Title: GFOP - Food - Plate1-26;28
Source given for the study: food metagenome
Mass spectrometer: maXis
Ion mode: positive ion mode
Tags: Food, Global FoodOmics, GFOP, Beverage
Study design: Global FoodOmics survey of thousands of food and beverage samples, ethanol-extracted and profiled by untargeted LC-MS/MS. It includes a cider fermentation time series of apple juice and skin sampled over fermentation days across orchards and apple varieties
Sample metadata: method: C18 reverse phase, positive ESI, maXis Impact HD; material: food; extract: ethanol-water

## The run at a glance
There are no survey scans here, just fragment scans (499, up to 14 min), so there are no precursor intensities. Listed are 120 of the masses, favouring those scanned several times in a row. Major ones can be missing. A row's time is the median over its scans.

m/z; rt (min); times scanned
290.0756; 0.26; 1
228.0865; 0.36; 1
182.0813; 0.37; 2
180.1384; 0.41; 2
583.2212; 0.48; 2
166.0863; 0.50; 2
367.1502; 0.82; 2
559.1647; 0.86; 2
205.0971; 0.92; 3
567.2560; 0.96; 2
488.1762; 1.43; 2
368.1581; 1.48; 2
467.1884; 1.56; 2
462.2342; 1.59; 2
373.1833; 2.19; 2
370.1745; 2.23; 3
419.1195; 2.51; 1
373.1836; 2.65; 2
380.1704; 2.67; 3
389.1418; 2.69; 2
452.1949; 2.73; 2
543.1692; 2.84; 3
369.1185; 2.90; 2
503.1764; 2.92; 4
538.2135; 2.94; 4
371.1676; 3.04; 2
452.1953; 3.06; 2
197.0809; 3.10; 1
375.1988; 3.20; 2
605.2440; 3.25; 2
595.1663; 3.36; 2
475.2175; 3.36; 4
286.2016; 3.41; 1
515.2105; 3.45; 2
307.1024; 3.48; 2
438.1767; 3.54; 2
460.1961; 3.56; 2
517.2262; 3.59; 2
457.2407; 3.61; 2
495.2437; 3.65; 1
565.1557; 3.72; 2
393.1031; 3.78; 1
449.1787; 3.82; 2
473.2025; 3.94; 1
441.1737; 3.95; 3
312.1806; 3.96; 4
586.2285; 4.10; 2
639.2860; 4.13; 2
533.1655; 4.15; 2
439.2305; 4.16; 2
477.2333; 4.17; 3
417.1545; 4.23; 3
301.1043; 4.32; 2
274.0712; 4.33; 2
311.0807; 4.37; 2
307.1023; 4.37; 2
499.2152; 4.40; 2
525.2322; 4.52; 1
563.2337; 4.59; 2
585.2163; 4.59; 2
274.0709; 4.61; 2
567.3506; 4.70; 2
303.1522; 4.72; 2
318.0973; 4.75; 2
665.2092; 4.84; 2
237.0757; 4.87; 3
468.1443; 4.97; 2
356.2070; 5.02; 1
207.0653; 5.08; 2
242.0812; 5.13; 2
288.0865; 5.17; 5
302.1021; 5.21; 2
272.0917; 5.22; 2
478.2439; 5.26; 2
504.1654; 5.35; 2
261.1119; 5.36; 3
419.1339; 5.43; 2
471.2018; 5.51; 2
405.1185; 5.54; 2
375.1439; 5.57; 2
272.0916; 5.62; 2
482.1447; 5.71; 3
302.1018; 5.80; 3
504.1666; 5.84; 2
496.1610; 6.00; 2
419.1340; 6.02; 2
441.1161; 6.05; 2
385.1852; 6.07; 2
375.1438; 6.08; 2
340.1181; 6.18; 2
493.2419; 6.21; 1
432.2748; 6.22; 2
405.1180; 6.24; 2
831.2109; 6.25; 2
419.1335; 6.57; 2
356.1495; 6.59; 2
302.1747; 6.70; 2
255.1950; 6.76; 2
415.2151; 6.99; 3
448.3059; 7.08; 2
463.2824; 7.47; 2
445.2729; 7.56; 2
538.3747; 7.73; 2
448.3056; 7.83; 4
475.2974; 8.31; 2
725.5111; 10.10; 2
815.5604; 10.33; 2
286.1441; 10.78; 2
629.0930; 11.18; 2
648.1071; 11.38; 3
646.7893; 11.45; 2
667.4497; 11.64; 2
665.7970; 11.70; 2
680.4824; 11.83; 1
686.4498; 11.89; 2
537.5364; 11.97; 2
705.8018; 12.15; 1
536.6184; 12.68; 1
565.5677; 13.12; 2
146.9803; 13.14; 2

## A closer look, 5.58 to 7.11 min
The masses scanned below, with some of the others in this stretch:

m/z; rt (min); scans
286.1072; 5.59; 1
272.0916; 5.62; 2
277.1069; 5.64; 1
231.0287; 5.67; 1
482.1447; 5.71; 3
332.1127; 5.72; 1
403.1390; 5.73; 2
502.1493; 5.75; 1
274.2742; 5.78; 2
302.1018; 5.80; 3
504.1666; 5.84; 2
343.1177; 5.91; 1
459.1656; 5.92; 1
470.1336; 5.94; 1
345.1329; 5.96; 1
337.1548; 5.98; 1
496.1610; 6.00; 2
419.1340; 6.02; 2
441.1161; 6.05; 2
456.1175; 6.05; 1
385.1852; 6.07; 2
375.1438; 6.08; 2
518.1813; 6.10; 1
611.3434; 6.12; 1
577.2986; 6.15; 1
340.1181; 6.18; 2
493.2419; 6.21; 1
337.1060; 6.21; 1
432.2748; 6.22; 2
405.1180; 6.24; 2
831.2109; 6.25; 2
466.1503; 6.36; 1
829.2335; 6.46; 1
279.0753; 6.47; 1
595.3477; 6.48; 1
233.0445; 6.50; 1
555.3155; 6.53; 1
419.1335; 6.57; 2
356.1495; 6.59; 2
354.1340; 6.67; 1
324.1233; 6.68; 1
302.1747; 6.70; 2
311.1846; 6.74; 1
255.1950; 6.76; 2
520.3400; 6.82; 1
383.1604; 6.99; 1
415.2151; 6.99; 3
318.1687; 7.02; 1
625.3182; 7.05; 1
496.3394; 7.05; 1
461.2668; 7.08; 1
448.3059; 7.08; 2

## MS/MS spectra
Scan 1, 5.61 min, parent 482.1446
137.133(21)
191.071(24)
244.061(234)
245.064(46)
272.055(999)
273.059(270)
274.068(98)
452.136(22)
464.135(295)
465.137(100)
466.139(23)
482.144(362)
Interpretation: C25H24NO9+; most likely C25H23NO9 as [M+H]+. No structure assigned. Estimated probability 0.97. Class: Benzodioxanes.
Peak assignments: 482.144: C25H24NO9+ (precursor) | 464.135: C25H22NO8+ loss of H2O | 272.055: C14H10NO5+ | 244.061: C13H10NO4+

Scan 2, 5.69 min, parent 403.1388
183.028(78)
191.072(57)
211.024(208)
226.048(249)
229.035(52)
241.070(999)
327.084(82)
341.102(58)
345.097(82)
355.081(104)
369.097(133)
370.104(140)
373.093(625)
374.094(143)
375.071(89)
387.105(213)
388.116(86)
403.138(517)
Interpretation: [M+H]+ of C21H22O8; a weak lead is Nobiletin, COc1ccc(-c2cc(=O)c3c(OC)c(OC)c(OC)c(OC)c3o2)cc1OC or something close to it. Estimated probability 0.54.
Candidates for C21H22O8 [M+H]+, with the chance of each: Nobiletin, COc1ccc(-c2cc(=O)c3c(OC)c(OC)c(OC)c(OC)c3o2)cc1OC 0.11 | 2-(2,6-dimethoxyphenyl)-5,6,7,8-tetramethoxychromen-4-one, COc1cccc(OC)c1-c1cc(=O)c2c(OC)c(OC)c(OC)c(OC)c2o1 0.09 | something else 0.80
Peak assignments: 403.138: C21H23O8+ (precursor) | 373.093: C19H17O8+ loss of C2H6 | 370.104: C20H18O7+• | 369.097: C20H17O7+ | 355.081: C19H15O7+ | 345.097: C18H17O7+ loss of C3H6O | 341.102: C19H17O6+ loss of C2H6O2 | 241.070: C11H13O6+ | 226.048: C10H10O6+• | 211.024: C9H7O6+

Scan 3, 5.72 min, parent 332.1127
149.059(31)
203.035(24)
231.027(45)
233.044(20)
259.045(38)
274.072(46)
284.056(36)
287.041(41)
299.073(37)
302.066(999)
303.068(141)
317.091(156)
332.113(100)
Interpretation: [M+H]+ of C17H17NO6; a weak lead is Citibrasine, COc1c(OC)c(OC)c2c(c1O)c(=O)c1cccc(O)c1n2C or something close to it. Estimated probability 0.51. Class: Quinolines and derivatives.
Candidates for C17H17NO6 [M+H]+, with the chance of each: Citibrasine, COc1c(OC)c(OC)c2c(c1O)c(=O)c1cccc(O)c1n2C 0.19 | something else 0.81
Peak assignments: 332.113: C17H18NO6+ (precursor) | 317.091: C16H15NO6+• | 302.066: C15H12NO6+ loss of C2H6 | 274.072: C14H12NO5+ loss of C3H6O

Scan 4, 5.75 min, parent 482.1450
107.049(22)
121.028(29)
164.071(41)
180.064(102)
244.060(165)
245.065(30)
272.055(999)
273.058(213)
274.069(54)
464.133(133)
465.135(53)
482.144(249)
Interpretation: C25H24NO9+; most likely C25H23NO9 as [M+H]+. No structure assigned. Estimated probability 0.96. Class: Benzodioxanes.
Peak assignments: 482.144: C25H24NO9+ (precursor) | 464.133: C25H22NO8+ loss of H2O | 272.055: C14H10NO5+ | 244.060: C13H10NO4+ | 164.071: C9H10NO2+

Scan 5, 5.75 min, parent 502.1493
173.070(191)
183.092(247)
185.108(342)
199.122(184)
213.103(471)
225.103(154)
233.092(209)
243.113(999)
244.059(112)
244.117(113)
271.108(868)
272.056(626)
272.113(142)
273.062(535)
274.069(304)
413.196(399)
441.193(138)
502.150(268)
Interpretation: Formula candidates: C20H28N3O10S+, score 0.16. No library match.

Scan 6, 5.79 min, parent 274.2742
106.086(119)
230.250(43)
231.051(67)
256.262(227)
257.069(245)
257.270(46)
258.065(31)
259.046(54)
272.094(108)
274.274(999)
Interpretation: Composition C16H36NO2+; not identified further.

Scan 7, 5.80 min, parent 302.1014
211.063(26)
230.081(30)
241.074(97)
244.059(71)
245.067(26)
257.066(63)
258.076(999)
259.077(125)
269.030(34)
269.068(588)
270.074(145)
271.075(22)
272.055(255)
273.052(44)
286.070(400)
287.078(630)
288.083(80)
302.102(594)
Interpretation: C16H16NO5+; most likely C16H15NO5 as [M+H]+. No structure assigned. Estimated probability 0.99.
Candidates for C16H15NO5 [M+H]+, with the chance of each: Citpressine I, COc1cc(O)c2c(=O)c3ccc(O)c(OC)c3n(C)c2c1 0.22 | 1-hydroxy-3,5,6-trimethoxy-10H-acridin-9-one, COc1cc(O)c2c(=O)c3ccc(OC)c(OC)c3[nH]c2c1 0.04 | grandisine I, COc1cc(O)c2c(=O)c3ccc(OC)c(O)c3n(C)c2c1 0.04 | something else 0.70
Peak assignments: 302.102: C16H16NO5+ (precursor) | 272.055: C14H10NO5+ loss of C2H6 | 269.068: C15H11NO4+• | 258.076: C14H12NO4+ loss of C2H4O

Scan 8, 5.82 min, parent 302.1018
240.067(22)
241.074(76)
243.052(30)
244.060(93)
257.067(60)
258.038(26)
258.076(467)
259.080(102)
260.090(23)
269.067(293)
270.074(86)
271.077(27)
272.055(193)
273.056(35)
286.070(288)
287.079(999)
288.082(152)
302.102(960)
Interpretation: C16H16NO5+; most likely C16H15NO5 as [M+H]+. No structure assigned. Estimated probability 1.00. Class: Quinolines and derivatives.
Candidates for C16H15NO5 [M+H]+, with the chance of each: Citpressine I, COc1cc(O)c2c(=O)c3ccc(O)c(OC)c3n(C)c2c1 0.22 | 1-hydroxy-3,5,6-trimethoxy-10H-acridin-9-one, COc1cc(O)c2c(=O)c3ccc(OC)c(OC)c3[nH]c2c1 0.04 | grandisine I, COc1cc(O)c2c(=O)c3ccc(OC)c(O)c3n(C)c2c1 0.04 | something else 0.70
Peak assignments: 302.102: C16H16NO5+ (precursor) | 287.079: C15H13NO5+• | 286.070: C15H12NO5+ loss of CH4 | 272.055: C14H10NO5+ loss of C2H6 | 258.076: C14H12NO4+ loss of C2H4O | 244.060: C13H10NO4+ loss of C3H6O

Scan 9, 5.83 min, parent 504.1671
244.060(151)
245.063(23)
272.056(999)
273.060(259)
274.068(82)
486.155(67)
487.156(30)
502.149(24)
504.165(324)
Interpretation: Formula candidates: C28H26NO8+, score 0.61. Assuming C28H26NO8+: assigned ions: 486.155 C28H24NO7+, 272.056 C14H10NO5+, 244.060 C13H10NO4+. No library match.

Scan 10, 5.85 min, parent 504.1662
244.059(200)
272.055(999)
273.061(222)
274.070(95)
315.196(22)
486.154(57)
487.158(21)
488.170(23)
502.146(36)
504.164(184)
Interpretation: No confident formula. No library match.

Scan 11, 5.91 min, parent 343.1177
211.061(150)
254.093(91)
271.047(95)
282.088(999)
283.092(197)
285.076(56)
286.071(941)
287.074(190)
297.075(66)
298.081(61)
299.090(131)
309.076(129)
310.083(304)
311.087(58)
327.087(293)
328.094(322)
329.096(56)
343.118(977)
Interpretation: [M+H]+ of C19H18O6; a weak lead is Tetramethylkaempferol, COc1ccc(-c2oc3cc(OC)cc(OC)c3c(=O)c2OC)cc1 or something close to it. Estimated probability 0.67.
Peak assignments: 343.118: C19H19O6+ (precursor) | 328.094: C18H16O6+• | 327.087: C18H15O6+ loss of CH4 | 310.083: C18H14O5+• | 309.076: C18H13O5+ | 297.075: C17H13O5+ loss of C2H6O | 285.076: C16H13O5+ loss of C3H6O | 282.088: C17H14O4+• | 211.061: C10H11O5+

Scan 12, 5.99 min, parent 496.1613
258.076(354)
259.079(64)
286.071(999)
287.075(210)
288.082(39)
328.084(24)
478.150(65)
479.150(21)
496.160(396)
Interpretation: C26H26NO9+; most likely C26H25NO9 as [M+H]+. No structure assigned. Estimated probability 0.78.
Candidates for C26H25NO9 [M+H]+, with the chance of each: COc1cc(O)c2c(=O)c3ccc4c(c3n(C)c2c1)OC(CO)C(c1cc(OC)c(O)c(OC)c1)O4 (in silico) 0.14 | something else 0.86
Peak assignments: 496.160: C26H26NO9+ (precursor) | 478.150: C26H24NO8+ loss of H2O | 286.071: C15H12NO5+ | 258.076: C14H12NO4+

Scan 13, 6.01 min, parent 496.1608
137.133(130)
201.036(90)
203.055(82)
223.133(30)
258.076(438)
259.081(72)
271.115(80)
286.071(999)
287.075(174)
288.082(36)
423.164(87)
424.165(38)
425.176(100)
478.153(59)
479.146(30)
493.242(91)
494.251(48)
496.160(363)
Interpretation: C26H26NO9+; most likely C26H25NO9 as [M+H]+. No structure assigned. Estimated probability 0.74.
Candidates for C26H25NO9 [M+H]+, with the chance of each: COc1cc(O)c2c(=O)c3ccc4c(c3n(C)c2c1)OC(CO)C(c1cc(OC)c(O)c(OC)c1)O4 (in silico) 0.14 | something else 0.86
Peak assignments: 496.160: C26H26NO9+ (precursor) | 286.071: C15H12NO5+ | 258.076: C14H12NO4+ | 203.055: C8H11O6+ | 137.133: C10H17+

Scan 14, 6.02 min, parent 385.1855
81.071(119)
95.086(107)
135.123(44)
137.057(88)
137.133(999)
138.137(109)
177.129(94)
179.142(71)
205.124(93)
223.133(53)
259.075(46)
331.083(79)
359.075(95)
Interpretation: Low-mass fragments fit 137.133 C10H17+, 95.086 C7H11+. No confident formula. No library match.

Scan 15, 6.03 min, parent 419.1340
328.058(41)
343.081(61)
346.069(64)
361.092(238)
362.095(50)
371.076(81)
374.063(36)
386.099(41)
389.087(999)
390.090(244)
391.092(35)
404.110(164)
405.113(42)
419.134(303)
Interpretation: Composition C21H23O9+; not identified further. Estimated probability 1.00. Class: Flavonoids.
Peak assignments: 419.134: C21H23O9+ (precursor) | 404.110: C20H20O9+• | 389.087: C19H17O9+ loss of C2H6 | 371.076: C19H15O8+ | 361.092: C18H17O8+ loss of C3H6O | 343.081: C18H15O7+ loss of C3H8O2

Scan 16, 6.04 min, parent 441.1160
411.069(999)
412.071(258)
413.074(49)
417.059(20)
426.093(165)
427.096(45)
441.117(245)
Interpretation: C21H22NaO9+; most likely C21H22O9 as [M+Na]+. No structure assigned. Estimated probability 0.97. Class: Flavonoids.
Candidates for C21H22O9 [M+Na]+, with the chance of each: Natsudaidain, COc1ccc(-c2oc3c(OC)c(OC)c(OC)c(OC)c3c(=O)c2O)cc1OC 0.16 | Gardenin A, COc1cc(-c2cc(=O)c3c(O)c(OC)c(OC)c(OC)c3o2)cc(OC)c1OC 0.04 | COc1ccc(-c2oc3c(OC)c(OC)c(OC)c(O)c3c(=O)c2OC)cc1OC 0.04 | something else 0.76
Peak assignments: 441.117: C21H22NaO9+ (precursor) | 426.093: C20H19NaO9+• | 411.069: C19H16NaO9+ loss of C2H6

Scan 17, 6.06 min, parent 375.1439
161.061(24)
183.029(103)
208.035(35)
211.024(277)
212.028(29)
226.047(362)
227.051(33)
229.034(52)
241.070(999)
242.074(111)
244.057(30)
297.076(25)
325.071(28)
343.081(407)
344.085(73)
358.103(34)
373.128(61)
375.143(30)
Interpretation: C20H23O7+; most likely C20H22O7 as [M+H]+. No structure assigned. Estimated probability 0.99.
Candidates for C20H22O7 [M+H]+, with the chance of each: 5,6,7,8,4'-Pentamethoxyflavanone, COc1ccc(C2CC(=O)c3c(OC)c(OC)c(OC)c(OC)c3O2)cc1 0.31 | something else 0.69
Peak assignments: 375.143: C20H23O7+ (precursor) | 241.070: C11H13O6+ | 229.034: C9H9O7+ | 226.047: C10H10O6+• | 211.024: C9H7O6+ | 183.029: C8H7O5+

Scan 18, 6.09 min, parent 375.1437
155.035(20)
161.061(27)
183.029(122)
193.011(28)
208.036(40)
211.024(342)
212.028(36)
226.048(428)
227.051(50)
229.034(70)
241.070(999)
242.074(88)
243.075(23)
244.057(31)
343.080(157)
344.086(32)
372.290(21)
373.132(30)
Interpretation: C20H23O7+; most likely C20H22O7 as [M+H]+. No structure assigned. Estimated probability 0.99.
Candidates for C20H22O7 [M+H]+, with the chance of each: 5,6,7,8,4'-Pentamethoxyflavanone, COc1ccc(C2CC(=O)c3c(OC)c(OC)c(OC)c(OC)c3O2)cc1 0.31 | something else 0.69
Peak assignments: 241.070: C11H13O6+ | 229.034: C9H9O7+ | 226.048: C10H10O6+• | 211.024: C9H7O6+ | 183.029: C8H7O5+

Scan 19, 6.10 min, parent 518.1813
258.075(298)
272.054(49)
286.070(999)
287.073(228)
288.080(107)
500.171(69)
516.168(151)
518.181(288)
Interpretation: Formula candidates: C24H33NNaO8S+, score 0.35. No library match.

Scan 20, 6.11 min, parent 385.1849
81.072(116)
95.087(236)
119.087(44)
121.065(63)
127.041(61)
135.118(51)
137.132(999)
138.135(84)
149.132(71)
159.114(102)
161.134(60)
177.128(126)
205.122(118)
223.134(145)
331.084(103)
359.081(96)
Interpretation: Precursor loses C6H12O6 to 205.122. Low-mass fragments fit 137.132 C10H17+, 121.065 C8H9O+. No confident formula. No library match.

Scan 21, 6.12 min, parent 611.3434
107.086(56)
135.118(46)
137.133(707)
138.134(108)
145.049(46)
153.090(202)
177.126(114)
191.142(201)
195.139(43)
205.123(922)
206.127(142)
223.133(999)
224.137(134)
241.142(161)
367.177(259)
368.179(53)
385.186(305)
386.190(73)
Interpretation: Low-mass fragments fit 137.133 C10H17+, 107.086 C8H11+. No confident formula. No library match.

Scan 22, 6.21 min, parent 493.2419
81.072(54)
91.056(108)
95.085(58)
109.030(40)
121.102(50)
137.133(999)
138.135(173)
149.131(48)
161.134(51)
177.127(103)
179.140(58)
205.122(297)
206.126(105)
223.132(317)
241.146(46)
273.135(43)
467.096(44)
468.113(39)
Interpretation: Low-mass fragments fit 137.133 C10H17+, 95.085 C7H11+. No confident formula. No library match.

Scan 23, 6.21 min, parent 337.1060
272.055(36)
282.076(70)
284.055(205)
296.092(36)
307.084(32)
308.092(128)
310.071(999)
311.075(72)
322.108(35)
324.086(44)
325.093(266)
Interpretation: Best ion formula, uncertain: C20H17O5+. This scan alone may not settle the call. Some main peaks are unassigned, so the spectrum may be mixed.

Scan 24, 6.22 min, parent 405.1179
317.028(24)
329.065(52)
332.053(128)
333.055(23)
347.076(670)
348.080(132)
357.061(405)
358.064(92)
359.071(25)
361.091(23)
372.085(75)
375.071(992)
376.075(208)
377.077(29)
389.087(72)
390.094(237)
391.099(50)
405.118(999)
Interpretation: C20H21O9+; most likely C20H20O9 as [M+H]+. No structure assigned. Estimated probability 0.99. Class: Flavonoids.
Candidates for C20H20O9 [M+H]+, with the chance of each: COc1ccc(-c2oc3c(OC)c(OC)c(O)c(O)c3c(=O)c2OC)cc1OC 0.16 | 5,7-Dihydroxy-3,6,8,3',4'-pentamethoxyflavone, COc1ccc(-c2oc3c(OC)c(O)c(OC)c(O)c3c(=O)c2OC)cc1OC 0.11 | 3,5-dihydroxy-6,7,8,3',4'-pentamethoxyflavone, COc1ccc(-c2oc3c(OC)c(OC)c(OC)c(O)c3c(=O)c2O)cc1OC 0.04 | something else 0.69
Peak assignments: 405.118: C20H21O9+ (precursor) | 390.094: C19H18O9+• | 389.087: C19H17O9+ loss of CH4 | 375.071: C18H15O9+ loss of C2H6 | 357.061: C18H13O8+ | 347.076: C17H15O8+ loss of C3H6O | 332.053: C16H12O8+• | 329.065: C17H13O7+ loss of C3H8O2

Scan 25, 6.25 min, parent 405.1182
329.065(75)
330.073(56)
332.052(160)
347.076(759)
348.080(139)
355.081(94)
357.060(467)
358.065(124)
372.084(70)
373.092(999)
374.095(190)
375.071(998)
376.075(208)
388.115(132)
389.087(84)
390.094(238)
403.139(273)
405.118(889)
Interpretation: C20H21O9+; most likely C20H20O9 as [M+H]+. No structure assigned. Estimated probability 0.96. Class: Flavonoids.
Candidates for C20H20O9 [M+H]+, with the chance of each: COc1ccc(-c2oc3c(OC)c(OC)c(O)c(O)c3c(=O)c2OC)cc1OC 0.16 | 5,7-Dihydroxy-3,6,8,3',4'-pentamethoxyflavone, COc1ccc(-c2oc3c(OC)c(O)c(OC)c(O)c3c(=O)c2OC)cc1OC 0.11 | 3,5-dihydroxy-6,7,8,3',4'-pentamethoxyflavone, COc1ccc(-c2oc3c(OC)c(OC)c(OC)c(O)c3c(=O)c2O)cc1OC 0.04 | something else 0.69
Peak assignments: 405.118: C20H21O9+ (precursor) | 390.094: C19H18O9+• | 389.087: C19H17O9+ loss of CH4 | 388.115: C20H20O8+• | 375.071: C18H15O9+ loss of C2H6 | 373.092: C19H17O8+ loss of CH4O | 357.060: C18H13O8+ | 355.081: C19H15O7+ | 347.076: C17H15O8+ loss of C3H6O | 332.052: C16H12O8+• | 329.065: C17H13O7+ loss of C3H8O2

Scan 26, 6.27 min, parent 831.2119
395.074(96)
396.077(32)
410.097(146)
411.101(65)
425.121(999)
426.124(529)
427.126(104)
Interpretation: Comes out with scan 24, and the two masses fit one molecule, C20H20O9, as [M+H]+ there and [2M+Na]+ here. So this ion is probably C40H40NaO18+.
Peak assignments: 425.121: C21H22NaO8+ | 410.097: C20H19NaO8+• | 395.074: C19H16NaO8+

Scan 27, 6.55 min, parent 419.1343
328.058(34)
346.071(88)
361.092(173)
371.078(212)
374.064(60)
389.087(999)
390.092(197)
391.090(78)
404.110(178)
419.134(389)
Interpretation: [M+H]+ of C21H22O9; a weak lead is 7-Hydroxy-3,3',4',5,6,8-hexamethoxyflavone, COc1ccc(-c2oc3c(OC)c(O)c(OC)c(OC)c3c(=O)c2OC)cc1OC or something close to it. Estimated probability 0.53.
Peak assignments: 419.134: C21H23O9+ (precursor) | 404.110: C20H20O9+• | 389.087: C19H17O9+ loss of C2H6 | 371.078: C19H15O8+ | 361.092: C18H17O8+ loss of C3H6O

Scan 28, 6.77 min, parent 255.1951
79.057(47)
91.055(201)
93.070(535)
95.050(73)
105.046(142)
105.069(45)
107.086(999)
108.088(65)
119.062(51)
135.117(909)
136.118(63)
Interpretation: C15H27O3+; most likely C15H26O3 as [M+H]+. No structure assigned. Estimated probability 0.83.
Peak assignments: 135.117: C10H15+ | 107.086: C8H11+ | 105.069: C8H9+ | 95.050: C6H7O+ | 93.070: C7H9+ | 91.055: C7H7+

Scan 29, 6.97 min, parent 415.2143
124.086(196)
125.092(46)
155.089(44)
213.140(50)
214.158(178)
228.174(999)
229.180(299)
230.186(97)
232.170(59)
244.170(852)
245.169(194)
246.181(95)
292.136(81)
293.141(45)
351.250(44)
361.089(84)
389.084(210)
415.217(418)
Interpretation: Best ion formula, uncertain: C22H31N4O2S+. Estimated probability 0.64.
Peak assignments: 415.217: C22H31N4O2S+ (precursor) | 293.141: C17H17N4O+ | 245.169: C12H25N2OS+ | 244.170: C16H22NO+ | 232.170: C15H22NO+ | 230.186: C11H24N3O2+ | 228.174: C16H22N+ | 213.140: C14H17N2+ | 155.089: C9H15S+ | 124.086: C6H10N3+

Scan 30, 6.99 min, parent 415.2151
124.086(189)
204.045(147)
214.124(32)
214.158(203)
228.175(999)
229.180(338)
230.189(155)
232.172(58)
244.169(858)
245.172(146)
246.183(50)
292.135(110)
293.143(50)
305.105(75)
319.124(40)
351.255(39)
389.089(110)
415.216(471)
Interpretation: Best ion formula, uncertain: C22H31N4O2S+. Estimated probability 0.64.
Peak assignments: 415.216: C22H31N4O2S+ (precursor) | 293.143: C14H21N4OS+ | 292.135: C14H20N4OS+• | 244.169: C16H22NO+ | 232.172: C12H26NOS+ | 228.175: C16H22N+ | 124.086: C6H10N3+

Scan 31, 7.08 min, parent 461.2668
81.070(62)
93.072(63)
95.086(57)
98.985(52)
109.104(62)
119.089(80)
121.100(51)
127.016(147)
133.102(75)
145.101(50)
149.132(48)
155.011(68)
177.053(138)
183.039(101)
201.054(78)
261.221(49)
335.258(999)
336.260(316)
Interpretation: [M+H]+ of C23H41O7P; a weak lead is CCC=CCC=CCC=CCCCCCCCC(=O)OCC(O)COP(=O)(O)OCC or something close to it. This scan alone may not settle the call. Estimated probability 0.52.
Candidates for C23H41O7P [M+H]+, with the chance of each: CCC=CCC=CCC=CCCCCCCCC(=O)OCC(O)COP(=O)(O)OCC 0.39 | CCC=CCC=CCC=CCCCCCCCC(=O)OC(CO)COP(=O)(O)OCC (in silico) 0.03 | something else 0.58
Peak assignments: 335.258: C21H35O3+ | 261.221: C18H29O+ | 155.011: C3H8O5P+ | 149.132: C11H17+ | 145.101: C11H13+ | 133.102: C10H13+ | 127.016: C2H8O4P+ | 98.985: H4O4P+ | 95.086: C7H11+ | 81.070: C6H9+

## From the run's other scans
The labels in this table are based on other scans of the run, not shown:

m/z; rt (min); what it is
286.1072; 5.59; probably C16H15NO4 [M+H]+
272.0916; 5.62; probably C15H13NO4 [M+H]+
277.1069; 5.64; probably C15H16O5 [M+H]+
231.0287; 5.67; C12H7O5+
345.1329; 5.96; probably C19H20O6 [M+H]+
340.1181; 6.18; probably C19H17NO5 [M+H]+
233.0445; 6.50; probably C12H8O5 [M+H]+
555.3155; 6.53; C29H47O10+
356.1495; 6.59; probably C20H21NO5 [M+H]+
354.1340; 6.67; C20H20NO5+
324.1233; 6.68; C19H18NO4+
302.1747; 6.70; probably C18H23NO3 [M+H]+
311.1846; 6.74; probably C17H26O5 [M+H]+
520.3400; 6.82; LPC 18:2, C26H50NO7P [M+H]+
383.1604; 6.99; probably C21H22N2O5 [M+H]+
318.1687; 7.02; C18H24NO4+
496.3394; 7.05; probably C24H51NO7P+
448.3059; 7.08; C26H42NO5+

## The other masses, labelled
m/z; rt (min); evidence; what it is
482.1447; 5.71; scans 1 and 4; probably C25H23NO9 [M+H]+
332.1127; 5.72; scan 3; tentatively Citibrasine or an isomer, C17H17NO6 [M+H]+
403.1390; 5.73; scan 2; tentatively Nobiletin or an isomer, C21H22O8 [M+H]+
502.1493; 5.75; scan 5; not assigned
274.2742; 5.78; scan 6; probably C16H36NO2+
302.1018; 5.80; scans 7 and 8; probably C16H15NO5 [M+H]+
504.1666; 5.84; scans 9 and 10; not assigned
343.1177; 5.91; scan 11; tentatively Tetramethylkaempferol or an isomer, C19H18O6 [M+H]+
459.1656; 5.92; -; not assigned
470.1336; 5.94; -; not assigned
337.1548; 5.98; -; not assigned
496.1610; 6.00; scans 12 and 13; probably C26H25NO9 [M+H]+
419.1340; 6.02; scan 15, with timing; probably [M+H]+ of the molecule that gives 441.1161 (C21H22O9)
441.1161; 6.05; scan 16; probably C21H22O9 [M+Na]+
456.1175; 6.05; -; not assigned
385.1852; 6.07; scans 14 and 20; not assigned
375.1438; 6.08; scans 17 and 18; probably C20H22O7 [M+H]+
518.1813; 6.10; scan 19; not assigned
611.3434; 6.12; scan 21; not assigned
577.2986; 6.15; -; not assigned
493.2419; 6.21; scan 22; not assigned
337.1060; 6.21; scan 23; tentatively C20H17O5+ (the spectrum may be mixed)
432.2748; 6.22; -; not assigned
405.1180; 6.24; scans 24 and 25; probably C20H20O9 [M+H]+
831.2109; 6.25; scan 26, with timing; probably [2M+Na]+ of the molecule that gives 405.1180 (C20H20O9)
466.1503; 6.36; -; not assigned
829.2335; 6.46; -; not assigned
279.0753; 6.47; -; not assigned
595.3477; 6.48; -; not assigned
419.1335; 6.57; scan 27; tentatively 7-Hydroxy-3,3',4',5,6,8-hexamethoxyflavone or an isomer, C21H22O9 [M+H]+
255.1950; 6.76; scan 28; probably C15H26O3 [M+H]+
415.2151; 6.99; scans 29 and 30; tentatively C22H31N4O2S+
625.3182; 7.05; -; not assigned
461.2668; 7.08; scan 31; tentatively CCC=CCC=CCC=CCCCCCCCC(=O)OCC(O)COP(=O)(O)OCC or an isomer, C23H41O7P [M+H]+

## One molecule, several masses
- At 6.05 min, 2 masses probably come from one molecule, C21H22O9: 441.1161 [M+Na]+ and 419.1340 [M+H]+.
- At 6.24 min, 2 masses probably come from one molecule, C20H20O9: 405.1180 [M+H]+ and 831.2109 [2M+Na]+.